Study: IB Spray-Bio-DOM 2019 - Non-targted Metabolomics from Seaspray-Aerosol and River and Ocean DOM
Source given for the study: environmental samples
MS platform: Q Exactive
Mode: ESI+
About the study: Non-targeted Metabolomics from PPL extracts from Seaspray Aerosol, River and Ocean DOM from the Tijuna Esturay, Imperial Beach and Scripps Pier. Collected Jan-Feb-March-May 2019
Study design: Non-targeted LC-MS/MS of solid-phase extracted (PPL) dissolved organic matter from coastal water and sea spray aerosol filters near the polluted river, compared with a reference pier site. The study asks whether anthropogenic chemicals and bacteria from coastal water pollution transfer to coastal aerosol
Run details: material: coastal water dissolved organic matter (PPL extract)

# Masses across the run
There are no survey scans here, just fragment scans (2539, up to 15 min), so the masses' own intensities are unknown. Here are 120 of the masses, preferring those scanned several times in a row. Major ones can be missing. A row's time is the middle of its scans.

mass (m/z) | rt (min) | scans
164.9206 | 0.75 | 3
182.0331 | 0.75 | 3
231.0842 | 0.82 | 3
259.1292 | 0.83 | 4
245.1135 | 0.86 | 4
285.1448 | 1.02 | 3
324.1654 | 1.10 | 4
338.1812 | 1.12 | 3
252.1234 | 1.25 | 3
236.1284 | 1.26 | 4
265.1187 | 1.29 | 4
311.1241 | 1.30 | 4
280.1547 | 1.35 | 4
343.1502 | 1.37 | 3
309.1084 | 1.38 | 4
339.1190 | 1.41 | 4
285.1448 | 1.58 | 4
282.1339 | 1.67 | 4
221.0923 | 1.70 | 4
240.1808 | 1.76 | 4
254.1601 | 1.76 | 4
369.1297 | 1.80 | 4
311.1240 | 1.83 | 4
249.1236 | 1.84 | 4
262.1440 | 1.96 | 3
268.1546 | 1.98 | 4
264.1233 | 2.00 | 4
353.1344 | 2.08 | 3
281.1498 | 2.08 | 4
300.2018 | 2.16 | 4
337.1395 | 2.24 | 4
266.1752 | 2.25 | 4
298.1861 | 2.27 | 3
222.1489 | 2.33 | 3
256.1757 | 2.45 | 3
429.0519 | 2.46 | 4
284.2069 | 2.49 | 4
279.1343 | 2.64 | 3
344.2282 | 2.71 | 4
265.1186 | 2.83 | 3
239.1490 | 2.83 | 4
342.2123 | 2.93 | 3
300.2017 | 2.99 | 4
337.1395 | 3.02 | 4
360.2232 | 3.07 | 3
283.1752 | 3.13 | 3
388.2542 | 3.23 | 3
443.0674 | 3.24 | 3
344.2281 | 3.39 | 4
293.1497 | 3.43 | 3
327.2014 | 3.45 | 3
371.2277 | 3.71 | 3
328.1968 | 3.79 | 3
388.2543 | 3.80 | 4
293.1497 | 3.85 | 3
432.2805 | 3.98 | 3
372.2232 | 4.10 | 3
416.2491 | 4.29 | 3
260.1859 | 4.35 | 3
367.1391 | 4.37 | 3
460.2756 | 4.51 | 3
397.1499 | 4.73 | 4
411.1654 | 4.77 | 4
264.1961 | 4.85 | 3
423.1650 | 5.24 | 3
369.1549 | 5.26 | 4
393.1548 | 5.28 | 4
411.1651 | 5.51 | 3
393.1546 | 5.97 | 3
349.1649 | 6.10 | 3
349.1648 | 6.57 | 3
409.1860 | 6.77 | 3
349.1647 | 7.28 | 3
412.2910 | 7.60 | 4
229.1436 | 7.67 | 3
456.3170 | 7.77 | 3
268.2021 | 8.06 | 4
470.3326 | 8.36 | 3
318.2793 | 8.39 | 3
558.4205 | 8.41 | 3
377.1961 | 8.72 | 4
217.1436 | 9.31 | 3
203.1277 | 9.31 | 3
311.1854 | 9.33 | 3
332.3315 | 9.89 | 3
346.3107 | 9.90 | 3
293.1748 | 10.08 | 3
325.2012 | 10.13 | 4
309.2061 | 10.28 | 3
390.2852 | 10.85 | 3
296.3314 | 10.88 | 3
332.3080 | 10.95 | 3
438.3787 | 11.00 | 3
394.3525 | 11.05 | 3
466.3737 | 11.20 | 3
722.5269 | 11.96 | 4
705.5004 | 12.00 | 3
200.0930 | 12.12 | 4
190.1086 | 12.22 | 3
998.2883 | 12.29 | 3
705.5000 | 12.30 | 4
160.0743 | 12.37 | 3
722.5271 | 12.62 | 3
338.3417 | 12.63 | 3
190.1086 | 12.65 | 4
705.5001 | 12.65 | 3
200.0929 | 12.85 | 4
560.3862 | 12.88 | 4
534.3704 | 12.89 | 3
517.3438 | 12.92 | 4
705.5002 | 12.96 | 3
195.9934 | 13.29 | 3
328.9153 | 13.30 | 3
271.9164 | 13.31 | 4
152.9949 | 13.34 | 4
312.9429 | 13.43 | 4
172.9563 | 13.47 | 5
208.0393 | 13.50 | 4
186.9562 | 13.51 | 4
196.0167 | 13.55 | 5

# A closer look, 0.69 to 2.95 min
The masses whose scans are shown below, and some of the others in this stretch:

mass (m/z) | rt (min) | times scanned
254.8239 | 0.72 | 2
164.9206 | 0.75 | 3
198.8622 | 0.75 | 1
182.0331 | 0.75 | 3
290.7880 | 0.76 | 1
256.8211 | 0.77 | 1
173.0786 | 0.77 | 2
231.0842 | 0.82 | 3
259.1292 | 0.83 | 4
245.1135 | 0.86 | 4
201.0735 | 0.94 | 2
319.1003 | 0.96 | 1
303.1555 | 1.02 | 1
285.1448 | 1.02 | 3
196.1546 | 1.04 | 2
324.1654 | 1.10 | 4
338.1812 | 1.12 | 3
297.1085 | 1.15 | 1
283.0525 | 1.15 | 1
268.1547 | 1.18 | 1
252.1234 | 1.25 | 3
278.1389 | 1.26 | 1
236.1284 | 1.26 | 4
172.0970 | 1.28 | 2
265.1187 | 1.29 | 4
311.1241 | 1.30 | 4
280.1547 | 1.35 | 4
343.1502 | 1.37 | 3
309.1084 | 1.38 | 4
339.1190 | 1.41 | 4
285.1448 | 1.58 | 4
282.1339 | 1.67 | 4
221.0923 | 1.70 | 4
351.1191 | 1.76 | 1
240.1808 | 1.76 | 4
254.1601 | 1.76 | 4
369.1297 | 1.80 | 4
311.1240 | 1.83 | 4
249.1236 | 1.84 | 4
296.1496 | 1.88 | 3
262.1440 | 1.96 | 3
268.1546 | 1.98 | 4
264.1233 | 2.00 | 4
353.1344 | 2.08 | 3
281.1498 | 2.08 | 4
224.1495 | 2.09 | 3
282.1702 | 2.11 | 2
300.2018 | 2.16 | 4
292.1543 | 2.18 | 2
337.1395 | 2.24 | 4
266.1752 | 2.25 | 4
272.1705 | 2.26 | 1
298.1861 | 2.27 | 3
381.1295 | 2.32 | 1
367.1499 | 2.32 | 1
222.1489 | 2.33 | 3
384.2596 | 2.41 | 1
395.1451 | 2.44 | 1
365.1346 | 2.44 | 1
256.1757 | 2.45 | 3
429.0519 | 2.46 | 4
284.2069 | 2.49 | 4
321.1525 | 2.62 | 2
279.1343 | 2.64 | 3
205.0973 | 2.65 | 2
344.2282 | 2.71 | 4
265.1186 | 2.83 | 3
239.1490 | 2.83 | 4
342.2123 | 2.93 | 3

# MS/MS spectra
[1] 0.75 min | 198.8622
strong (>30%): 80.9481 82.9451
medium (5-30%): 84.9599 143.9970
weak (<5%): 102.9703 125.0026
Reads as inorganic or metal-containing ion. Estimated probability 0.80.

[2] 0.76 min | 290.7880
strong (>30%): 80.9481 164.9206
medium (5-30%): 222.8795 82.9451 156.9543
Reads as inorganic or metal-containing ion. Estimated probability 0.80.

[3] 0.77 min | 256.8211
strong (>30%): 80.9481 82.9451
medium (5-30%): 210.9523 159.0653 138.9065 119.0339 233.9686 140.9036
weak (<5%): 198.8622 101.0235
Reads as inorganic or metal-containing ion. Estimated probability 0.80.

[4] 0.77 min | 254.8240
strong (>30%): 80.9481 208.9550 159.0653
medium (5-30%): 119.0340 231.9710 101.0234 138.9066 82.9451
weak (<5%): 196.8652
Reads as inorganic or metal-containing ion. Estimated probability 0.80.

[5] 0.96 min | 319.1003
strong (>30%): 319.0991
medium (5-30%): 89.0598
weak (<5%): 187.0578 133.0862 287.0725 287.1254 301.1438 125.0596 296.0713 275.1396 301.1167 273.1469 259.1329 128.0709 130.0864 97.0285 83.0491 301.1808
Neutral losses: C5H8O4 to 187.0578. Fragment formulas: 187.0578 C6H12NaO5+, 133.0862 C6H13O3+, 125.0596 C7H9O2+, 97.0285 C5H5O2+, 89.0598 C4H9O2+, 83.0491 C5H7O+. Tentative composition C11H20NaO9+.

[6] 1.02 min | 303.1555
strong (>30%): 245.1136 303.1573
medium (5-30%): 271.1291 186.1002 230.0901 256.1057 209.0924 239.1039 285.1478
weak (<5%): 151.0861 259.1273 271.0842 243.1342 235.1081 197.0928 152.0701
Neutral losses: CH4O to 271.1291. Ranked ion formulas (unconfirmed): C13H23N2O6+ 0.82. If right, neutral C13H22N2O6, [M+H]+. Under C13H23N2O6+: fragments: 271.1291 C12H19N2O5+, 245.1136 C10H17N2O5+.

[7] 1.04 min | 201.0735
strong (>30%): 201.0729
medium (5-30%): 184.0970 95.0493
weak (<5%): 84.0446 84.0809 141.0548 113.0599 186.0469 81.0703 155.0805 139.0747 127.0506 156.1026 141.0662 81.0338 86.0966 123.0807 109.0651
Small ions: 141.0662 C6H9N2O2+, 127.0506 C5H7N2O2+, 84.0446 C4H6NO+. Commonly read as 84.0446 (glutamate or glutamine fragment), though other structures fit.

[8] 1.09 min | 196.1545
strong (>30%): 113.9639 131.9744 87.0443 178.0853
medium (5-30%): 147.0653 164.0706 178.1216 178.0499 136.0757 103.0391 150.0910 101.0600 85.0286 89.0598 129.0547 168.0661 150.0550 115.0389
Tentative composition C8H22NO4+. Another ion of the same compound would help confirm this.

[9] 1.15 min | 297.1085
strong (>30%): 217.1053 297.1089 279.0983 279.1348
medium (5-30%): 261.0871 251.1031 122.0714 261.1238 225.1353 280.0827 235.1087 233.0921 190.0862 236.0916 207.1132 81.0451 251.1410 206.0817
Neutral losses: H2O to 279.0983, 2 H2O to 261.0871, CH2O2 to 251.1031. Assigned ions: 279.0983 C13H15N2O5+, 261.0871 C13H13N2O4+. Ion formula C13H17N2O6+; adduct and structure open.

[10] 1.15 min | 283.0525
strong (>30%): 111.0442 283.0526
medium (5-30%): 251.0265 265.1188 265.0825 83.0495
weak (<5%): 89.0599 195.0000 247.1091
Ranked ion formulas (unconfirmed): C17H12ClO2+ 0.53. Under C17H12ClO2+: assigned product ions: 251.0265 C16H8ClO+, 111.0442 C6H7O2+, 83.0495 C5H7O+.

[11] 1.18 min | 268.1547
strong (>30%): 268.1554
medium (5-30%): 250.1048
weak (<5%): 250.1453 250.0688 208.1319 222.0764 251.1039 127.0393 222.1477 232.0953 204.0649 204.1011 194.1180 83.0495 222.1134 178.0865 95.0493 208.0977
Neutral losses: H2O to 250.1453, C2H6O to 222.1134. Ion formula C14H22NO4+; adduct and structure open. Another ion of the same compound would help confirm this.

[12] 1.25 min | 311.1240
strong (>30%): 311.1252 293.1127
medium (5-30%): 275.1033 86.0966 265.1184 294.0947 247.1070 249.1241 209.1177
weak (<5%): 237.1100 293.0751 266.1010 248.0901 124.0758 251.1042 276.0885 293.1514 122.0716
Neutral losses: H2O to 293.1127, 2 H2O to 275.1033, CH2O2 to 265.1184, CH2O2 + H2O to 247.1070. Fragments: 293.1127 C14H17N2O5+, 275.1033 C14H15N2O4+, 86.0966 C5H12N+. C14H19N2O6+; most likely C14H18N2O6 as [M+H]+. No structure assigned. Estimated probability 0.85.

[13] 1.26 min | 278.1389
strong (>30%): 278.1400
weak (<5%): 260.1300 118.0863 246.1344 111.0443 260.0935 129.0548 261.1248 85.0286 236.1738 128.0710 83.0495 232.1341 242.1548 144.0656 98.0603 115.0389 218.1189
Neutral losses: CH2O2 to 232.1341, C2H4O2 to 218.1189. Peaks explained: 118.0863 C5H12NO2+, 111.0443 C6H7O2+. Ion formula C15H20NO4+; adduct and structure open. Estimated probability 0.99.

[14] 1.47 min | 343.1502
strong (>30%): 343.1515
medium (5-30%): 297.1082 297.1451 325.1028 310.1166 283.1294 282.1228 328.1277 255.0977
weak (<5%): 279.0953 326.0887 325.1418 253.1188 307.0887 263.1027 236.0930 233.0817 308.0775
Neutral losses: CH2O2 to 297.1451, C2H6O to 297.1082, C2H4O2 to 283.1294. Assigned ions: 297.1451 C14H21N2O5+, 297.1082 C13H17N2O6+, 283.1294 C13H19N2O5+, 255.0977 C11H15N2O5+. C15H23N2O7+; most likely C15H22N2O7 as [M+H]+. No structure assigned. Estimated probability 0.87.

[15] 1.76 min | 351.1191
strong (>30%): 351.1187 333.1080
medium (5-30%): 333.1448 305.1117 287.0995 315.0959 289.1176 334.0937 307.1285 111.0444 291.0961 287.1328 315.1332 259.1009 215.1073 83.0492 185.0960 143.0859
Neutral losses: NH3 to 334.0937, H2O to 333.1080, CO2 to 307.1285. Tentative composition C16H19N2O7+. Another ion of the same compound would help confirm this. Estimated probability 0.67.

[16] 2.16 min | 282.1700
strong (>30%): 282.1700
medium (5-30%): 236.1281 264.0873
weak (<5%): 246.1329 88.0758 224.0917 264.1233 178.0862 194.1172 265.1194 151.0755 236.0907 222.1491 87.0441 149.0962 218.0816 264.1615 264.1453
Neutral losses: C2H6O to 236.1281, C2H4O2 to 222.1491. Fragment formulas: 236.1281 C13H18NO3+, 224.0917 C11H14NO4+, 88.0758 C4H10NO+. C15H24NO4+; most likely C15H23NO4 as [M+H]+. No structure assigned. Estimated probability 0.87.

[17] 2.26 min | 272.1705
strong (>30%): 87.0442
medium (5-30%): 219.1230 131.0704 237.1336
Fragments: 237.1336 C10H21O6+, 219.1230 C10H19O5+, 131.0704 C6H11O3+, 87.0442 C4H7O2+. C10H26NO7+; most likely C10H22O7 as [M+NH4]+. No structure assigned. Estimated probability 0.83.

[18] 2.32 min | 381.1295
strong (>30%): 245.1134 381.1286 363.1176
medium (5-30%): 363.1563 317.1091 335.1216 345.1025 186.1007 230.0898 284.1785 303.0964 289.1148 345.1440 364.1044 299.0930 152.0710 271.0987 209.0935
Small ions: 152.0710 C8H10NO2+.

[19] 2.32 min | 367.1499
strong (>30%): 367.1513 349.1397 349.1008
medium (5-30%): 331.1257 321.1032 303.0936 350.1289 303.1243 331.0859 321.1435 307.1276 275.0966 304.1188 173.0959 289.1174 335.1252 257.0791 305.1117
Neutral losses: H2O to 349.1397, CH2O2 to 321.1435.

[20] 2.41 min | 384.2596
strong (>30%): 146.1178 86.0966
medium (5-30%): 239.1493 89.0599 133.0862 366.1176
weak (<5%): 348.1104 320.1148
Peaks explained: 146.1178 C7H16NO2+, 86.0966 C5H12N+. Tentative composition C17H38NO8+. Estimated probability 0.68.

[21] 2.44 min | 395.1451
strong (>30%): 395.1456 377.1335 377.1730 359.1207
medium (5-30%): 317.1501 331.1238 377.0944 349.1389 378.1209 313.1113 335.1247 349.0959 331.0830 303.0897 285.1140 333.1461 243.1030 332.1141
Neutral losses: H2O to 377.1335, CH2O2 to 349.1389, C2H4O2 to 335.1247. Peaks explained: 377.1335 C18H21N2O7+, 349.1389 C17H21N2O6+, 335.1247 C16H19N2O6+, 317.1501 C17H21N2O4+. Tentative composition C18H23N2O8+. Estimated probability 0.64.

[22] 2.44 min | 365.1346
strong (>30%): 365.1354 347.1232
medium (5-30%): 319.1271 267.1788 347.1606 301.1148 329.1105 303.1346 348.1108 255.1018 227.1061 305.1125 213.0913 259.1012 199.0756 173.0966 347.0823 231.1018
Neutral losses: H2O to 347.1232, C2H4O2 to 305.1125. Assigned ions: 347.1232 C17H19N2O6+, 303.1346 C16H19N2O4+, 255.1018 C16H15O3+. Tentative composition C17H21N2O7+. Estimated probability 0.82.

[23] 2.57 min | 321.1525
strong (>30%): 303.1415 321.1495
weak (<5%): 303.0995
Neutral losses: H2O to 303.1415. Ranked ion formulas (unconfirmed): C18H25O3S+ 0.39.

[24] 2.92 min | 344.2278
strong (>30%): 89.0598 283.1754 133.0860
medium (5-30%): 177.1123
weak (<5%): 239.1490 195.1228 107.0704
Assigned product ions: 283.1754 C12H27O7+, 239.1490 C10H23O6+, 195.1228 C8H19O5+, 177.1123 C8H17O4+, 133.0860 C6H13O3+, 89.0598 C4H9O2+. [M+NH4]+ of C14H30O8; best candidate, uncertain: heptaethylene glycol, OCCOCCOCCOCCOCCOCCOCCO. Estimated probability 0.54. Likely class: Organooxygen compounds.
Possible structures for C14H30O8 [M+NH4]+ (probability): 54% heptaethylene glycol, OCCOCCOCCOCCOCCOCCOCCO; 46% something else

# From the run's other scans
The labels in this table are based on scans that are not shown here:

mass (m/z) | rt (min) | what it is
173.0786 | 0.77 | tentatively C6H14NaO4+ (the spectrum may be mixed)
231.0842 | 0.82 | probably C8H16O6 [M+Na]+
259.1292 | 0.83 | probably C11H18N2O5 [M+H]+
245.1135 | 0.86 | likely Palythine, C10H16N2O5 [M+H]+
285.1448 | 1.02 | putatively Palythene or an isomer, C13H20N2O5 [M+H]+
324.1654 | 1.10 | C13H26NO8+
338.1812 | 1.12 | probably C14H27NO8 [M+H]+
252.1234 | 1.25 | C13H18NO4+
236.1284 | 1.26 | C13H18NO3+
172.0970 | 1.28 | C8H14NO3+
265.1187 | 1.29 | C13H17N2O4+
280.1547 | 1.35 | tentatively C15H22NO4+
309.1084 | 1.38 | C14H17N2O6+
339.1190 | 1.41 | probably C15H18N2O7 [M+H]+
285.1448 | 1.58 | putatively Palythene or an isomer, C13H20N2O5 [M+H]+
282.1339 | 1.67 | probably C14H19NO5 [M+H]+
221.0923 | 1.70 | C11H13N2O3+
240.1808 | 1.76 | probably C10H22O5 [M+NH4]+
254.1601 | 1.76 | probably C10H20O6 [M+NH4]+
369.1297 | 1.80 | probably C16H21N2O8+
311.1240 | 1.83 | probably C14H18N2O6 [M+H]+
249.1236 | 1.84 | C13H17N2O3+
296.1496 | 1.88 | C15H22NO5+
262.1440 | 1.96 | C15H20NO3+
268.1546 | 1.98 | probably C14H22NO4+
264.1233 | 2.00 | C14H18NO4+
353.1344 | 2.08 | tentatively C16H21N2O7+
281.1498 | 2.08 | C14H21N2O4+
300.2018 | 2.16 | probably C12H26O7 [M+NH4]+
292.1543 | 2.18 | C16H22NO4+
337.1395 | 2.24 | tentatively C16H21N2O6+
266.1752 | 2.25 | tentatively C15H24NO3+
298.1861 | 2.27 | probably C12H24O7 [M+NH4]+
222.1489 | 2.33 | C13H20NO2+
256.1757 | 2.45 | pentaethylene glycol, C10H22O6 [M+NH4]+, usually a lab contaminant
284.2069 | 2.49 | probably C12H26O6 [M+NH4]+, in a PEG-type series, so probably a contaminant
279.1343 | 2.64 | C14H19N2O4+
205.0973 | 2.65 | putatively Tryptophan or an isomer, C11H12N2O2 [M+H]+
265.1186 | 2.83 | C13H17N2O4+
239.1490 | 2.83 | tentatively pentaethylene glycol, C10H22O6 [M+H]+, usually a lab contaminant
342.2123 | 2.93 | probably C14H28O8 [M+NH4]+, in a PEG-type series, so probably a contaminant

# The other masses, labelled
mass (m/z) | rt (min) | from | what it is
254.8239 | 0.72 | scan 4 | probably an inorganic or metal-containing ion
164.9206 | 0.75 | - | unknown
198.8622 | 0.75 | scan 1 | probably an inorganic or metal-containing ion
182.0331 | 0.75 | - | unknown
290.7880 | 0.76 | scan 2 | probably an inorganic or metal-containing ion
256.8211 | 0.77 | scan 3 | probably an inorganic or metal-containing ion
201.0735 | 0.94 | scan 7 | unknown
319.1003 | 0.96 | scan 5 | tentatively C11H20NaO9+
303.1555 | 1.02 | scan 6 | unknown
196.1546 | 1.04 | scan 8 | tentatively C8H22NO4+
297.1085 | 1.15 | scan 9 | probably C13H17N2O6+
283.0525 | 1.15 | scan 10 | unknown
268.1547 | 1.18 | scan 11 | probably C14H22NO4+
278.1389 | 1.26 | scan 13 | C15H20NO4+
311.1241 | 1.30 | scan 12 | probably C14H18N2O6 [M+H]+
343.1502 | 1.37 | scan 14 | probably C15H22N2O7 [M+H]+
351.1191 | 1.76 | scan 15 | tentatively C16H19N2O7+
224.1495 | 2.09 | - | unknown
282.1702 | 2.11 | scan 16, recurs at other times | probably C15H23NO4 [M+H]+ (perhaps background, or a peak's tail)
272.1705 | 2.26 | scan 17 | probably C10H22O7 [M+NH4]+
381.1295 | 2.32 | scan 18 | unknown
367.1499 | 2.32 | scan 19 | unknown
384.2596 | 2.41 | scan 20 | tentatively C17H38NO8+
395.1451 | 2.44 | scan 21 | tentatively C18H23N2O8+
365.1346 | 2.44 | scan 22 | tentatively C17H21N2O7+
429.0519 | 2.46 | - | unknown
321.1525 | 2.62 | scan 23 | unknown
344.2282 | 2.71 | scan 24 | tentatively heptaethylene glycol, C14H30O8 [M+NH4]+, usually a lab contaminant